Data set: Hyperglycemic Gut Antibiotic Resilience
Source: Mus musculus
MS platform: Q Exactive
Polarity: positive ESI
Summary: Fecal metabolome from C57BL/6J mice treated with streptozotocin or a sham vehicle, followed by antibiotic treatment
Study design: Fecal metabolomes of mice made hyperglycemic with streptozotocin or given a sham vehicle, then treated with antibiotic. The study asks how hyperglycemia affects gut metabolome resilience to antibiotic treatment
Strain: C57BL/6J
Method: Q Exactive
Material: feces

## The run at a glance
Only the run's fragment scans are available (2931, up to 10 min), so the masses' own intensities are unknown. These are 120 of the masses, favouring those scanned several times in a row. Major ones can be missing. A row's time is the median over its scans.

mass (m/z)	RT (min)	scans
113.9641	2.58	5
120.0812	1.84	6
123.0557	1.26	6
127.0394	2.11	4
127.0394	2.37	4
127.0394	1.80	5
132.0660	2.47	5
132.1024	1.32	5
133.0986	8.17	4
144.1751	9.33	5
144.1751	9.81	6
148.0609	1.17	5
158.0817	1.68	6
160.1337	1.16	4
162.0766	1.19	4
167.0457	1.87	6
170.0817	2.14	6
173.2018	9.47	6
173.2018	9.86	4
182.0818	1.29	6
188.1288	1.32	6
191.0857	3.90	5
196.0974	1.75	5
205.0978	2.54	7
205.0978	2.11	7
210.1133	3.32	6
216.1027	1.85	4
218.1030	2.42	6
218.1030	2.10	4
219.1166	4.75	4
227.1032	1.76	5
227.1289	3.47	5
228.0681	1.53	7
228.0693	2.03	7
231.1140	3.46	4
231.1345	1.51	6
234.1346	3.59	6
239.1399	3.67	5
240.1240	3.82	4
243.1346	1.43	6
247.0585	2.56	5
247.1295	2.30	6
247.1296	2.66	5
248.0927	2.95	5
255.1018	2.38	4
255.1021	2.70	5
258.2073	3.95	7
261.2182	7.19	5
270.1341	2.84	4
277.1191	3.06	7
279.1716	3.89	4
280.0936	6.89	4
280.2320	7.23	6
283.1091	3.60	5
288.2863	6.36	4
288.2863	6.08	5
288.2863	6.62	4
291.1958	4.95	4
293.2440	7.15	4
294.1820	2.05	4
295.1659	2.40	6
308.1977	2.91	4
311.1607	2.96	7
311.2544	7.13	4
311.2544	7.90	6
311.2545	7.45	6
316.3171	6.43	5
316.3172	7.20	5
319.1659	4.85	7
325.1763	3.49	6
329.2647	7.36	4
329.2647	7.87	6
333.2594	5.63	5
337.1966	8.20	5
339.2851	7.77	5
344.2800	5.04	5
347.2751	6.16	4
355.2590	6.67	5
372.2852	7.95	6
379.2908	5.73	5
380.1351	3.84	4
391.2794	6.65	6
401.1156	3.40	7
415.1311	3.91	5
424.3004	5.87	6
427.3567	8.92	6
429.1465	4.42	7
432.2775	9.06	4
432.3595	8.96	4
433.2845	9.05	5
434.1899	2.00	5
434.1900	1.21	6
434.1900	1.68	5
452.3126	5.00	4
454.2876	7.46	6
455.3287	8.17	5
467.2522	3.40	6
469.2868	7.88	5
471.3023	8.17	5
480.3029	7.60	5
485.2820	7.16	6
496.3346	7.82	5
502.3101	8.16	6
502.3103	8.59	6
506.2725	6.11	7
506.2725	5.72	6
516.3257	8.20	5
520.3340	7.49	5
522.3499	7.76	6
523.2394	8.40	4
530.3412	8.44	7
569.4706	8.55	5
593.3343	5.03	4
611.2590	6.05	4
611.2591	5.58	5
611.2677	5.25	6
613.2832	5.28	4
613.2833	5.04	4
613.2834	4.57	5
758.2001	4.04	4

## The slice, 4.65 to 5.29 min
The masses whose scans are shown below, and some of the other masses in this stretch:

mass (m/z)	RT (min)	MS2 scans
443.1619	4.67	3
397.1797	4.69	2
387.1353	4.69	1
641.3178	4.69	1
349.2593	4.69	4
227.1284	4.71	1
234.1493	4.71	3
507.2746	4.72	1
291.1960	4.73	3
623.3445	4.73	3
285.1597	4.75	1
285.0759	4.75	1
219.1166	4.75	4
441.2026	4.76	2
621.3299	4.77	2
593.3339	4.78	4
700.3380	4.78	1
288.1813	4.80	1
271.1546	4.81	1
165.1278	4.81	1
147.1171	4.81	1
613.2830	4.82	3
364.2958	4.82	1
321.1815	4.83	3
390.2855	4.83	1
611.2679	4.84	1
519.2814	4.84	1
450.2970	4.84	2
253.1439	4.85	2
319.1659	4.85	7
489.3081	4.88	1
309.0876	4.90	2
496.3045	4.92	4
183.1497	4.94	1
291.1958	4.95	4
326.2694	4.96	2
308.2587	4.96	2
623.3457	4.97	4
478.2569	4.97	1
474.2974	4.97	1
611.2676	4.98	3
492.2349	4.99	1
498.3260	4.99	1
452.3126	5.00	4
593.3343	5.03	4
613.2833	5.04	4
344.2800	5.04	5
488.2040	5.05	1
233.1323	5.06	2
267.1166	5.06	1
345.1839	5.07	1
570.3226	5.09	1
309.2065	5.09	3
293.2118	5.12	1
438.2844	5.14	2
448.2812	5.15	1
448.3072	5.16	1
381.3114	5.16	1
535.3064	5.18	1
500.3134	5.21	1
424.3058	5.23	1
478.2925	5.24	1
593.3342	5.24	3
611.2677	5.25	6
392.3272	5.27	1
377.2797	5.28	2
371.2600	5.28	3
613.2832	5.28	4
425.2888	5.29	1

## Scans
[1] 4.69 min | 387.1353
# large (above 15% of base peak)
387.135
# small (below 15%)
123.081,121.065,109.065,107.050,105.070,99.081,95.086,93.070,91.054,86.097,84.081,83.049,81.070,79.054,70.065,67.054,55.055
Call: Tentative formulas, best first: C23H19N2O4+ 0.59. The first would be C23H18N2O4 as [M+H]+. If C23H19N2O4+: fragments: 123.081 C8H11O+, 121.065 C8H9O+, 109.065 C7H9O+, 107.050 C7H7O+, 105.070 C8H9+, 95.086 C7H11+, 93.070 C7H9+, 91.054 C7H7+, 84.081 C5H10N+, 83.049 C5H7O+, 81.070 C6H9+, 79.054 C6H7+, 70.065 C4H8N+, 67.054 C5H7+, 55.055 C4H7+. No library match.

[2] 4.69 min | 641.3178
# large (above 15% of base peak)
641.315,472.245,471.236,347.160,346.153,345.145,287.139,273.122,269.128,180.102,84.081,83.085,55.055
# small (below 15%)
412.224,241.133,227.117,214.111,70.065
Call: By mass alone: 84.081 C5H10N+, 83.085 C6H11+, 70.065 C4H8N+, 55.055 C4H7+. Commonly read as 84.081 (lysine or pipecolate immonium), though other structures fit. Formula: undetermined. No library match.

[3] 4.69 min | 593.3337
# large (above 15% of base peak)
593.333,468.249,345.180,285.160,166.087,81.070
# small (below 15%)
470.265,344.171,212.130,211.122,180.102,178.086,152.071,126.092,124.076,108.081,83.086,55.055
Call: [M+H]+ of C33H44N4O6; best candidate, uncertain: Urobilinogen, CCC1=C(C)C(Cc2[nH]c(Cc3[nH]c(CC4NC(=O)C(C)=C4CC)c(C)c3CCC(=O)O)c(CCC(=O)O)c2C)NC1=O.
Annotated peaks: m/z 593.333 C33H45N4O6+ precursor; m/z 470.265 C26H36N3O5+; m/z 468.249 C26H34N3O5+; m/z 345.180 C19H25N2O4+; m/z 285.160 C17H21N2O2+; m/z 180.102 C10H14NO2+; m/z 178.086 C10H12NO2+; m/z 166.087 C9H12NO2+; m/z 152.071 C8H10NO2+; m/z 126.092 C7H12NO+; m/z 124.076 C7H10NO+; m/z 108.081 C7H10N+; m/z 83.086 C6H11+; m/z 81.070 C6H9+; m/z 55.055 C4H7+
Candidates for C33H44N4O6 [M+H]+, with the chance of each: Urobilinogen, CCC1=C(C)C(Cc2[nH]c(Cc3[nH]c(CC4NC(=O)C(C)=C4CC)c(C)c3CCC(=O)O)c(CCC(=O)O)c2C)NC1=O, p=0.52; CCC1=C(C)C(Cc2[nH]c(Cc3[nH]c(CC4NC(=O)C(CC)=C4C)c(C)c3CCC(=O)O)c(CCC(=O)O)c2C)NC1=O, p=0.04; other, p=0.44

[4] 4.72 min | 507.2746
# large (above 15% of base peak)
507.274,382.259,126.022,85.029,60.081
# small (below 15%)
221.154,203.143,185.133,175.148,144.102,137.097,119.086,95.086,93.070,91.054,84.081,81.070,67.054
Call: Ion C23H43N2O8S+, likely [M+H]+ of C23H42N2O8S; structure open.
Annotated peaks: m/z 507.274 C23H43N2O8S+ precursor; m/z 382.259 C21H36NO5+; m/z 221.154 C14H21O2+; m/z 203.143 C14H19O+; m/z 185.133 C14H17+; m/z 175.148 C13H19+; m/z 144.102 C7H14NO2+; m/z 137.097 C9H13O+; m/z 126.022 C2H8NO3S+; m/z 119.086 C9H11+; m/z 95.086 C7H11+; m/z 93.070 C7H9+; m/z 91.054 C7H7+; m/z 85.029 C4H5O2+; m/z 84.081 C5H10N+; m/z 81.070 C6H9+; m/z 67.054 C5H7+; m/z 60.081 C3H10N+
Candidates for C23H42N2O8S [M+H]+, with the chance of each: C[N+](C)(C)CC(CC(=O)[O-])OC(=O)CCCCCCCC=CCCCC(=O)NCCS(=O)(=O)O (in silico), p=0.11; other, p=0.89

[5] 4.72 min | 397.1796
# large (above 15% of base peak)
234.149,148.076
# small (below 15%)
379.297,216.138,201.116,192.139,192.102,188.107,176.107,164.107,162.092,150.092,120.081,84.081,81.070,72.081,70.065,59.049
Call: Best ion formula, uncertain: C19H29N2O5S+.
Annotated peaks: m/z 234.149 C14H20NO2+; m/z 216.138 C14H18NO+; m/z 192.139 C12H18NO+; m/z 188.107 C12H14NO+; m/z 176.107 C11H14NO+; m/z 150.092 C9H12NO+; m/z 148.076 C9H10NO+; m/z 84.081 C5H10N+; m/z 59.049 C3H7O+

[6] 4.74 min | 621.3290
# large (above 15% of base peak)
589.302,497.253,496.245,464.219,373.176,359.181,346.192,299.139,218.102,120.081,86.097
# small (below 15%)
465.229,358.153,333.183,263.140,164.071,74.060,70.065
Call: Ion C34H45N4O7+, likely [M+H]+ of C34H44N4O7; structure open.
Annotated peaks: m/z 589.302 C33H41N4O6+ loss of CH4O; m/z 496.245 C27H34N3O6+; m/z 465.229 C28H33O6+; m/z 464.219 C26H30N3O5+; m/z 373.176 C20H25N2O5+; m/z 359.181 C16H27N2O7+; m/z 358.153 C19H22N2O5+•; m/z 346.192 C22H24N3O+; m/z 333.183 C21H23N3O+•; m/z 299.139 C17H19N2O3+; m/z 263.140 C14H19N2O3+; m/z 218.102 C9H16NO5+; m/z 164.071 C9H10NO2+; m/z 120.081 C8H10N+; m/z 86.097 C5H12N+; m/z 74.060 C3H8NO+; m/z 70.065 C4H8N+
Candidates for C34H44N4O7 [M+H]+, with the chance of each: CCC1=C(C)C(Cc2[nH]c(C=C3N=C(C=C4NC(=O)C(C)C4C(C)OC)C(C)=C3CCC(=O)O)c(CCC(=O)O)c2C)NC1=O (in silico), p=0.08; CCC1=C(C)C(=O)NC1Cc1[nH]c(C=C2N=C(C=C3NC(=O)C(C)C3C(C)OC)C(C)=C2CCC(=O)O)c(CCC(=O)O)c1C (in silico), p=0.05; other, p=0.87

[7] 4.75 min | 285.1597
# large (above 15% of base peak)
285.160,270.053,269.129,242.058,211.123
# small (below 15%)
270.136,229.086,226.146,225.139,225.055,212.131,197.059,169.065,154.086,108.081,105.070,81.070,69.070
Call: Reads as calcium adduct ion (CaC11H28NO3Na+).

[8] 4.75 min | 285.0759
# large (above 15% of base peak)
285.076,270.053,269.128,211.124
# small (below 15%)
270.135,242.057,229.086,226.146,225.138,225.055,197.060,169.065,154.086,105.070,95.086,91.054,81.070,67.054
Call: Composition C16H13O5+; not identified further.

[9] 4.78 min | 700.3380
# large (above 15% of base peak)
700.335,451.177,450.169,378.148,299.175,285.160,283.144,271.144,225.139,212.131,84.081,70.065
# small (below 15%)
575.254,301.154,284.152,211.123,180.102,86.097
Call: By mass alone: 86.097 C5H12N+, 84.081 C5H10N+, 70.065 C4H8N+. Commonly read as 84.081 (lysine or pipecolate immonium), 70.065 (proline immonium), though other structures fit. Formula: undetermined. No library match.

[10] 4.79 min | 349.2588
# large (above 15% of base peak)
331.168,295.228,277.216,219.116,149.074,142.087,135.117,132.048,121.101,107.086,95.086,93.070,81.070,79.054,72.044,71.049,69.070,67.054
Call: Ion C18H37O6+, likely [M+H]+ of C18H36O6; structure open.
Annotated peaks: m/z 295.228 C18H31O3+ loss of 3 H2O; m/z 277.216 C18H29O2+; m/z 135.117 C10H15+; m/z 121.101 C9H13+; m/z 107.086 C8H11+; m/z 95.086 C7H11+; m/z 93.070 C7H9+; m/z 81.070 C6H9+; m/z 79.054 C6H7+; m/z 71.049 C4H7O+; m/z 69.070 C5H9+; m/z 67.054 C5H7+

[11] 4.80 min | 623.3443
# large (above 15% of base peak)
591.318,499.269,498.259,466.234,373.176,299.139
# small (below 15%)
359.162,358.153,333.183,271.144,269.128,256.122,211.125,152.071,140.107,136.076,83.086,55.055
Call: Ion C34H47N4O7+, likely [M+H]+ of C34H46N4O7; structure open.
Annotated peaks: m/z 591.318 C33H43N4O6+ loss of CH4O; m/z 499.269 C29H39O7+; m/z 498.259 C27H36N3O6+; m/z 466.234 C26H32N3O5+; m/z 373.176 C20H25N2O5+; m/z 359.162 C19H23N2O5+; m/z 358.153 C19H22N2O5+•; m/z 299.139 C17H19N2O3+; m/z 271.144 C16H19N2O2+; m/z 269.128 C16H17N2O2+; m/z 152.071 C8H10NO2+; m/z 140.107 C8H14NO+; m/z 136.076 C8H10NO+; m/z 83.086 C6H11+; m/z 55.055 C4H7+

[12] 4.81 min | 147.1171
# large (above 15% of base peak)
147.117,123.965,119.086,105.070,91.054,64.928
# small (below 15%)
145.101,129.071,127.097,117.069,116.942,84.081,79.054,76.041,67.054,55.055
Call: Neutral losses: C2H4 to 119.086, C3H6 to 105.070, C4H8 to 91.054. By mass alone: 119.086 C9H11+, 117.069 C9H9+, 105.070 C8H9+, 91.054 C7H7+, 79.054 C6H7+, 55.055 C4H7+. Commonly read as 91.054 (benzyl or tropylium), though other structures fit. Formula: undetermined. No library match.

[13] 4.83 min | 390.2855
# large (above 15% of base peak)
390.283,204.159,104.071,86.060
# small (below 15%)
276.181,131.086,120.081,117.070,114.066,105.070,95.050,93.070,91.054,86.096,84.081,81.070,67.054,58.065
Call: Best ion formula, uncertain: C20H40NO6+. This ion alone may not settle the call.
Annotated peaks: m/z 390.283 C20H40NO6+ precursor; m/z 276.181 C13H26NO5+; m/z 131.086 C10H11+; m/z 120.081 C8H10N+; m/z 117.070 C9H9+; m/z 105.070 C8H9+; m/z 104.071 C4H10NO2+; m/z 95.050 C6H7O+; m/z 93.070 C7H9+; m/z 91.054 C7H7+; m/z 86.096 C5H12N+; m/z 86.060 C4H8NO+; m/z 84.081 C5H10N+; m/z 81.070 C6H9+; m/z 67.054 C5H7+; m/z 58.065 C3H8N+

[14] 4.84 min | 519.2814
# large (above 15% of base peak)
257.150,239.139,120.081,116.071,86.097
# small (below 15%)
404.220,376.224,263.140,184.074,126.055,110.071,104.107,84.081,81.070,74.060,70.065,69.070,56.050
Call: Ion C26H39N4O7+, likely [M+H]+ of C26H38N4O7; structure open.
Annotated peaks: m/z 263.140 C14H19N2O3+; m/z 257.150 C12H21N2O4+; m/z 239.139 C12H19N2O3+; m/z 126.055 C6H8NO2+; m/z 120.081 C8H10N+; m/z 116.071 C5H10NO2+; m/z 110.071 C5H8N3+; m/z 86.097 C5H12N+; m/z 70.065 C4H8N+; m/z 69.070 C5H9+
Candidates for C26H38N4O7 [M+H]+, with the chance of each: CCC(C)C(NC(=O)C(NC(C)=O)C(C)O)C(=O)NC(Cc1ccccc1)C(=O)N1CCCC1C(=O)O (in silico), p=0.12; other, p=0.88

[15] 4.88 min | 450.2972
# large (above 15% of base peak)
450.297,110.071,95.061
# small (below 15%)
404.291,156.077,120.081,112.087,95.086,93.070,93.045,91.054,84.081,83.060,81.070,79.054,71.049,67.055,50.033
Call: Ion C24H40N3O5+, likely [M+H]+ of C24H39N3O5; structure open.
Annotated peaks: m/z 450.297 C24H40N3O5+ precursor; m/z 404.291 C23H38N3O3+ loss of CH2O2; m/z 156.077 C6H10N3O2+; m/z 112.087 C5H10N3+; m/z 110.071 C5H8N3+; m/z 95.061 C5H7N2+; m/z 93.045 C5H5N2+; m/z 83.060 C4H7N2+; m/z 81.070 C6H9+

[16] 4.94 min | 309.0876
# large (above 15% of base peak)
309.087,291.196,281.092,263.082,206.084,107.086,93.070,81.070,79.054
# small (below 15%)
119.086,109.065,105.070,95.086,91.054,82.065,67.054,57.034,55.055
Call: [M+H]+ of C17H12N2O4; best candidate, uncertain: Flazin, O=C(O)c1cc2c([nH]c3ccccc32)c(-c2ccc(CO)o2)n1.
Annotated peaks: m/z 309.087 C17H13N2O4+ precursor; m/z 281.092 C16H13N2O3+ loss of CO; m/z 263.082 C16H11N2O2+ loss of CH2O2; m/z 206.084 C14H10N2+•; m/z 91.054 C7H7+; m/z 79.054 C6H7+; m/z 67.054 C5H7+; m/z 57.034 C3H5O+
Candidates for C17H12N2O4 [M+H]+, with the chance of each: Flazin, O=C(O)c1cc2c([nH]c3ccccc32)c(-c2ccc(CO)o2)n1, p=0.70; other, p=0.30

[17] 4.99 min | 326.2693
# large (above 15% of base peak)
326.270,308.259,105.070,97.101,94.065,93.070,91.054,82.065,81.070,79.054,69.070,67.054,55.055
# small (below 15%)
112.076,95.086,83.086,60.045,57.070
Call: A weak lead: SPB 19:3;O3, C19H35NO3, [M+H]+.
Annotated peaks: m/z 326.270 C19H36NO3+ precursor; m/z 308.259 C19H34NO2+ loss of H2O; m/z 112.076 C6H10NO+; m/z 105.070 C8H9+; m/z 97.101 C7H13+; m/z 95.086 C7H11+; m/z 94.065 C6H8N+; m/z 93.070 C7H9+; m/z 91.054 C7H7+; m/z 83.086 C6H11+; m/z 82.065 C5H8N+; m/z 81.070 C6H9+; m/z 79.054 C6H7+; m/z 69.070 C5H9+; m/z 67.054 C5H7+; m/z 60.045 C2H6NO+; m/z 57.070 C4H9+; m/z 55.055 C4H7+

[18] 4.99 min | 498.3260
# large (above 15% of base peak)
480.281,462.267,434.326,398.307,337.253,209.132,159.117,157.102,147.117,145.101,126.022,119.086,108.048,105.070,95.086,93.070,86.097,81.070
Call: [M+H]+ of C27H47NO5S; best candidate, uncertain: CC(CCC(=O)NCCS(C)=O)C1CCC2C3C(O)CC4CC(O)CCC4(C)C3CC(O)C12C.
Annotated peaks: m/z 434.326 C26H44NO4+ loss of CH4OS; m/z 398.307 C26H40NO2+; m/z 337.253 C24H33O+; m/z 209.132 C16H17+; m/z 159.117 C12H15+; m/z 157.102 C12H13+; m/z 147.117 C11H15+; m/z 145.101 C11H13+; m/z 126.022 C2H8NO3S+; m/z 119.086 C9H11+; m/z 108.048 C3H10NOS+; m/z 105.070 C8H9+; m/z 95.086 C7H11+; m/z 93.070 C7H9+; m/z 86.097 C5H12N+; m/z 81.070 C6H9+
Candidates for C27H47NO5S [M+H]+, with the chance of each: CC(CCC(=O)NCCS(C)=O)C1CCC2C3C(O)CC4CC(O)CCC4(C)C3CC(O)C12C, p=0.68; other, p=0.32

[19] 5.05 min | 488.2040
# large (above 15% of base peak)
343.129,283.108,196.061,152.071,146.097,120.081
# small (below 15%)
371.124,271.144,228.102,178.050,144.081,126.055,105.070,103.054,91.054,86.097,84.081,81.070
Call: Ion C24H30N3O8+, likely [M+H]+ of C24H29N3O8; structure open. Likely class: Carboxylic acids and derivatives.
Annotated peaks: m/z 371.124 C19H19N2O6+; m/z 343.129 C18H19N2O5+; m/z 283.108 C16H15N2O3+; m/z 271.144 C16H19N2O2+; m/z 228.102 C14H14NO2+; m/z 196.061 C9H10NO4+; m/z 178.050 C9H8NO3+; m/z 152.071 C8H10NO2+; m/z 146.097 C10H12N+; m/z 144.081 C10H10N+; m/z 126.055 C6H8NO2+; m/z 120.081 C8H10N+; m/z 103.054 C8H7+; m/z 91.054 C7H7+; m/z 84.081 C5H10N+

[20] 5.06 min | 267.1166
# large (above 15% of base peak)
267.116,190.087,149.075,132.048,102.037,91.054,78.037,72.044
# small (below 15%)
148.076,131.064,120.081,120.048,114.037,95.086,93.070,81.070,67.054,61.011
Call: [M+H]+ of C13H18N2O2S; best candidate, uncertain: 3-[(2-phenylacetyl)amino]-N-(2-sulfanylethyl)propanamide, O=C(CCNC(=O)Cc1ccccc1)NCCS.
Annotated peaks: m/z 267.116 C13H19N2O2S+ precursor; m/z 190.087 C11H12NO2+ loss of C2H7NS; m/z 149.075 C5H13N2OS+; m/z 148.076 C9H10NO+; m/z 132.048 C5H10NOS+; m/z 131.064 C5H11N2S+; m/z 120.081 C8H10N+; m/z 120.048 C4H10NOS+; m/z 114.037 C5H8NS+; m/z 102.037 C4H8NS+; m/z 95.086 C7H11+; m/z 93.070 C7H9+; m/z 91.054 C7H7+; m/z 81.070 C6H9+; m/z 78.037 C2H8NS+; m/z 72.044 C3H6NO+; m/z 67.054 C5H7+; m/z 61.011 C2H5S+
Candidates for C13H18N2O2S [M+H]+, with the chance of each: 3-[(2-phenylacetyl)amino]-N-(2-sulfanylethyl)propanamide, O=C(CCNC(=O)Cc1ccccc1)NCCS, p=0.62; other, p=0.38

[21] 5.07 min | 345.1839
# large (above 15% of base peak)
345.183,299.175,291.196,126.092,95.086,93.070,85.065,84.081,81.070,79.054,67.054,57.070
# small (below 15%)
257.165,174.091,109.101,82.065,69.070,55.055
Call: By mass alone: 126.092 C7H12NO+, 109.101 C8H13+, 95.086 C7H11+, 93.070 C7H9+, 85.065 C5H9O+, 84.081 C5H10N+, 82.065 C5H8N+, 81.070 C6H9+, 79.054 C6H7+, 69.070 C5H9+, 67.054 C5H7+, 57.070 C4H9+, 55.055 C4H7+. Commonly read as 84.081 (lysine or pipecolate immonium), though other structures fit. Tentative formulas, best first: C16H29N2O4S+ 0.11. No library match.

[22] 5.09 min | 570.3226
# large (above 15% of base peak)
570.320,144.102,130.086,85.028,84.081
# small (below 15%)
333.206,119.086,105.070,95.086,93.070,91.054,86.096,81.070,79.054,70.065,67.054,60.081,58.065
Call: Tentative formulas, best first: C36H44NO5+ 0.58. If C36H44NO5+: fragment formulas: 333.206 C20H29O4+, 144.102 C7H14NO2+, 130.086 C6H12NO2+, 119.086 C9H11+, 105.070 C8H9+, 95.086 C7H11+, 93.070 C7H9+, 91.054 C7H7+, 86.096 C5H12N+, 85.028 C4H5O2+, 84.081 C5H10N+, 81.070 C6H9+, 79.054 C6H7+, 70.065 C4H8N+, 67.054 C5H7+, 60.081 C3H10N+, 58.065 C3H8N+. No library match.

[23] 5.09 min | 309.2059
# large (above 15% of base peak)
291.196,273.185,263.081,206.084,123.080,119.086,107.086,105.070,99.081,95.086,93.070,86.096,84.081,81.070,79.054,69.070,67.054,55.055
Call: Neutral losses: H2O to 291.196, 2 H2O to 273.185. By mass alone: 123.080 C8H11O+, 119.086 C9H11+, 107.086 C8H11+, 105.070 C8H9+, 99.081 C6H11O+, 95.086 C7H11+, 93.070 C7H9+, 86.096 C5H12N+, 84.081 C5H10N+, 81.070 C6H9+, 79.054 C6H7+, 69.070 C5H9+, 67.054 C5H7+, 55.055 C4H7+. Commonly read as 86.096 (leucine or isoleucine immonium), 84.081 (lysine or pipecolate immonium), though other structures fit. Formula: undetermined. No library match.

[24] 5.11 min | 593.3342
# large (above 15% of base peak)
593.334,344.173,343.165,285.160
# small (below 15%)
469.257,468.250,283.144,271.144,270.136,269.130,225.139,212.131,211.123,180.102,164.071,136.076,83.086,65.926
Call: Ion C33H45N4O6+, likely [M+H]+ of C33H44N4O6; structure open.
Annotated peaks: m/z 593.334 C33H45N4O6+ precursor; m/z 468.250 C26H34N3O5+; m/z 344.173 C19H24N2O4+•; m/z 343.165 C19H23N2O4+; m/z 285.160 C17H21N2O2+; m/z 283.144 C17H19N2O2+; m/z 271.144 C16H19N2O2+; m/z 269.130 C16H17N2O2+; m/z 225.139 C15H17N2+; m/z 211.123 C14H15N2+; m/z 180.102 C10H14NO2+; m/z 164.071 C9H10NO2+; m/z 136.076 C8H10NO+; m/z 83.086 C6H11+
Candidates for C33H44N4O6 [M+H]+, with the chance of each: CCC1=C(C)C(CC2=NC(=Cc3[nH]c(CC4NC(=O)C(C)C4CC)c(C)c3CCC(=O)O)C(CCC(=O)O)=C2C)NC1=O (in silico), p=0.17; other, p=0.83

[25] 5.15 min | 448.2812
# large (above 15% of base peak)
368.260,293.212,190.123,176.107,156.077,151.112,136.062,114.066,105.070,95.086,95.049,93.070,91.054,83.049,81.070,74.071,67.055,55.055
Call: Tentative formulas, best first: C24H38N3O5+ 0.83. The first would be C24H37N3O5 as [M+H]+. If C24H38N3O5+: peaks explained: 293.212 C18H29O3+, 190.123 C12H16NO+, 176.107 C11H14NO+, 156.077 C6H10N3O2+, 151.112 C10H15O+, 114.066 C4H8N3O+, 105.070 C8H9+, 95.086 C7H11+, 95.049 C6H7O+, 93.070 C7H9+, 91.054 C7H7+, 83.049 C5H7O+, 81.070 C6H9+, 67.055 C5H7+, 55.055 C4H7+. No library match.

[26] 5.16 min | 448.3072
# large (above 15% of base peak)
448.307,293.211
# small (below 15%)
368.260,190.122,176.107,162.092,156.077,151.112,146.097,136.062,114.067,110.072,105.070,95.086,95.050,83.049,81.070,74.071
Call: By mass alone: 156.077 C6H10N3O2+, 151.112 C10H15O+, 146.097 C10H12N+, 136.062 C5H6N5+, 114.067 C4H8N3O+, 110.072 C5H8N3+, 105.070 C8H9+, 95.086 C7H11+, 95.050 C6H7O+, 83.049 C5H7O+, 81.070 C6H9+, 74.071 C2H8N3+. Commonly read as 136.062 (protonated adenine), 110.072 (histidine immonium), though other structures fit. Formula: undetermined. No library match.

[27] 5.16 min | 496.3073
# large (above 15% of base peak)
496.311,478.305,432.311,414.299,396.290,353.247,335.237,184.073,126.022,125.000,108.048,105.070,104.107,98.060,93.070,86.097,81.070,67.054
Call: By mass alone: 105.070 C8H9+, 104.107 C5H14NO+, 98.060 C5H8NO+, 93.070 C7H9+, 86.097 C5H12N+, 81.070 C6H9+, 67.054 C5H7+. Commonly read as 104.107 (choline), though other structures fit. Formula: undetermined. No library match.

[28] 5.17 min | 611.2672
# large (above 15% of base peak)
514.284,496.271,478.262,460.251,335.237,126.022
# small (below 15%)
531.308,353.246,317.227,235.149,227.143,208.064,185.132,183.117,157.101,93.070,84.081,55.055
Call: Ion C26H47N2O10S2+, likely [M+NH4]+ of C26H43NO10S2; structure open.
Annotated peaks: m/z 531.308 C26H47N2O7S+ loss of SO3; m/z 514.284 C26H44NO7S+ loss of H3NO3S; m/z 460.251 C23H40O7S+•; m/z 235.149 C18H19+; m/z 227.143 C16H19O+; m/z 208.064 C7H14NO4S+; m/z 185.132 C14H17+; m/z 183.117 C14H15+; m/z 157.101 C12H13+; m/z 126.022 C2H8NO3S+; m/z 93.070 C7H9+; m/z 84.081 C5H10N+; m/z 55.055 C4H7+
Candidates for C26H43NO10S2 [M+NH4]+, with the chance of each: CC(CCC(=O)NCCS(=O)(=O)O)C1CCC2C3C(=O)CC4CC(OS(=O)(=O)O)CCC4(C)C3CC(O)C12C (in silico), p=0.06; CC(CCC(=O)NCCS(=O)(=O)O)C1CCC2C3C(OS(=O)(=O)O)CC4CC(=O)CCC4(C)C3CC(O)C12C (in silico), p=0.04; other, p=0.90

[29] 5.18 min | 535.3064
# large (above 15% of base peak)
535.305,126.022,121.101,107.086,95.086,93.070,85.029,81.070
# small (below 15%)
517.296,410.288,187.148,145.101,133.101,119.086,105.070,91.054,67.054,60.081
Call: Ion C25H47N2O8S+, likely [M+H]+ of C25H46N2O8S; structure open. A better scan would help confirm this.
Annotated peaks: m/z 535.305 C25H47N2O8S+ precursor; m/z 517.296 C25H45N2O7S+ loss of H2O; m/z 187.148 C14H19+; m/z 145.101 C11H13+; m/z 133.101 C10H13+; m/z 126.022 C2H8NO3S+; m/z 121.101 C9H13+; m/z 119.086 C9H11+; m/z 107.086 C8H11+; m/z 105.070 C8H9+; m/z 95.086 C7H11+; m/z 93.070 C7H9+; m/z 91.054 C7H7+; m/z 85.029 C4H5O2+; m/z 81.070 C6H9+; m/z 67.054 C5H7+; m/z 60.081 C3H10N+
Candidates for C25H46N2O8S [M+H]+, with the chance of each: C[N+](C)(C)CC(CC(=O)[O-])OC(=O)CCCCCCCC=CCCCCCC(=O)NCCS(=O)(=O)O (in silico), p=0.13; other, p=0.87

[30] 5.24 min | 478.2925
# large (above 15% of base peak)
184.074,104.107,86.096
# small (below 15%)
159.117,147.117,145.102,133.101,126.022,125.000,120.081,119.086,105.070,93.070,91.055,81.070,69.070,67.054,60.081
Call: Ion C23H45NO7P+, likely [M+H]+ of C23H44NO7P; structure open. Likely class: Glycerophospholipids.
Annotated peaks: m/z 184.074 C5H15NO4P+; m/z 125.000 C2H6O4P+; m/z 104.107 C5H14NO+; m/z 86.096 C5H12N+; m/z 60.081 C3H10N+

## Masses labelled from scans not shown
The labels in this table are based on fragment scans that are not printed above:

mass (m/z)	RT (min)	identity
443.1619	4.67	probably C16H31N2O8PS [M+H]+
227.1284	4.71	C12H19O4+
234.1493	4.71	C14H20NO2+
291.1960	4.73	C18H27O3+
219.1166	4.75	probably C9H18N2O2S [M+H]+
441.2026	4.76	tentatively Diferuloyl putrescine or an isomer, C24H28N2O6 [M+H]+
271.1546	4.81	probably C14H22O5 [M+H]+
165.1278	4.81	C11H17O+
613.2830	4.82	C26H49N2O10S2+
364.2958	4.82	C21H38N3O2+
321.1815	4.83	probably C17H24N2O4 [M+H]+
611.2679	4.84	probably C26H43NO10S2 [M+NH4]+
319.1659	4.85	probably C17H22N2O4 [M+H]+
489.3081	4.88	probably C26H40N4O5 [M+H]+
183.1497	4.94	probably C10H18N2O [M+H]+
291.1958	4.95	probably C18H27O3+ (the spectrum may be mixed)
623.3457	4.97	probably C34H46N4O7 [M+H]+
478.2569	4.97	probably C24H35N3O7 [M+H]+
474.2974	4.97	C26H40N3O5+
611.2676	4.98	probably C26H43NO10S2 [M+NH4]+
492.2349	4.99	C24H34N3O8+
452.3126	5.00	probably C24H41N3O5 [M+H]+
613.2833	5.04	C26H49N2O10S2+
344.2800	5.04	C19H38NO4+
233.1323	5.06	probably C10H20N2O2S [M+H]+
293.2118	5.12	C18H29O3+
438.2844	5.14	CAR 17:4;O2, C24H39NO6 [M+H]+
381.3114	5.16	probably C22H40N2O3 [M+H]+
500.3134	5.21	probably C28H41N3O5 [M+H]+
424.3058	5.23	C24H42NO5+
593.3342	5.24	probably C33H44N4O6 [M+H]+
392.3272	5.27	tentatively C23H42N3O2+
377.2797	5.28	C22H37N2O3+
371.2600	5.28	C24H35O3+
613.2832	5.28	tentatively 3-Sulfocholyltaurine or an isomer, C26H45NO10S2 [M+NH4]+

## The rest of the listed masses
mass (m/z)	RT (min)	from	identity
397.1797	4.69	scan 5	tentatively C19H29N2O5S+
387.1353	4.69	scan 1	no label
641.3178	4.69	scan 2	no label
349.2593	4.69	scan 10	probably C18H36O6 [M+H]+
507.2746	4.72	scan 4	probably C23H42N2O8S [M+H]+
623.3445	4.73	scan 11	probably C34H46N4O7 [M+H]+
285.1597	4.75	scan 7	probably a calcium adduct ion
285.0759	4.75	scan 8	probably C16H13O5+
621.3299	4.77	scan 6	probably C34H44N4O7 [M+H]+
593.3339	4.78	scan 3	tentatively Urobilinogen, C33H44N4O6 [M+H]+
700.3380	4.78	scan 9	no label
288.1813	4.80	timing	probably [M+NH4]+ of the molecule that gives 271.1546 (C14H22O5)
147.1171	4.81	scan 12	no label
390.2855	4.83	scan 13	tentatively C20H40NO6+
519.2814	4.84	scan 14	probably C26H38N4O7 [M+H]+
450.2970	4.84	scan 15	probably C24H39N3O5 [M+H]+
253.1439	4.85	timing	probably [M+H-H2O]+ of the molecule that gives 271.1546 (C14H22O5)
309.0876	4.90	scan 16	tentatively Flazin, C17H12N2O4 [M+H]+
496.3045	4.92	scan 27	no label
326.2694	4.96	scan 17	tentatively SPB 19:3;O3, C19H35NO3 [M+H]+
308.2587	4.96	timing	probably [M+H-H2O]+ of the molecule that gives 326.2694 (tentatively SPB 19:3;O3)
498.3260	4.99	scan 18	tentatively CC(CCC(=O)NCCS(C)=O)C1CCC2C3C(O)CC4CC(O)CCC4(C)C3CC(O)C12C, C27H47NO5S [M+H]+
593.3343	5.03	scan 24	probably C33H44N4O6 [M+H]+
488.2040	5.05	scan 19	probably C24H29N3O8 [M+H]+
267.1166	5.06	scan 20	tentatively 3-[(2-phenylacetyl)amino]-N-(2-sulfanylethyl)propanamide, C13H18N2O2S [M+H]+
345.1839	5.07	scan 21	no label
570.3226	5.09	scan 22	no label
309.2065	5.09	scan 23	no label
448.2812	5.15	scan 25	no label
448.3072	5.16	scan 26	no label
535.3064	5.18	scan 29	probably C25H46N2O8S [M+H]+
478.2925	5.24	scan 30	probably C23H44NO7P [M+H]+
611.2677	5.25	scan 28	probably C26H43NO10S2 [M+NH4]+
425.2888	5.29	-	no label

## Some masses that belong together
- At 4.81 min, 3 masses probably come from one molecule, C14H22O5: 271.1546 [M+H]+, 288.1813 [M+NH4]+ and 253.1439 [M+H-H2O]+.
- At 4.96 min, 2 masses probably come from one molecule, tentatively SPB 19:3;O3 (C19H35NO3): 326.2694 [M+H]+ and 308.2587 [M+H-H2O]+.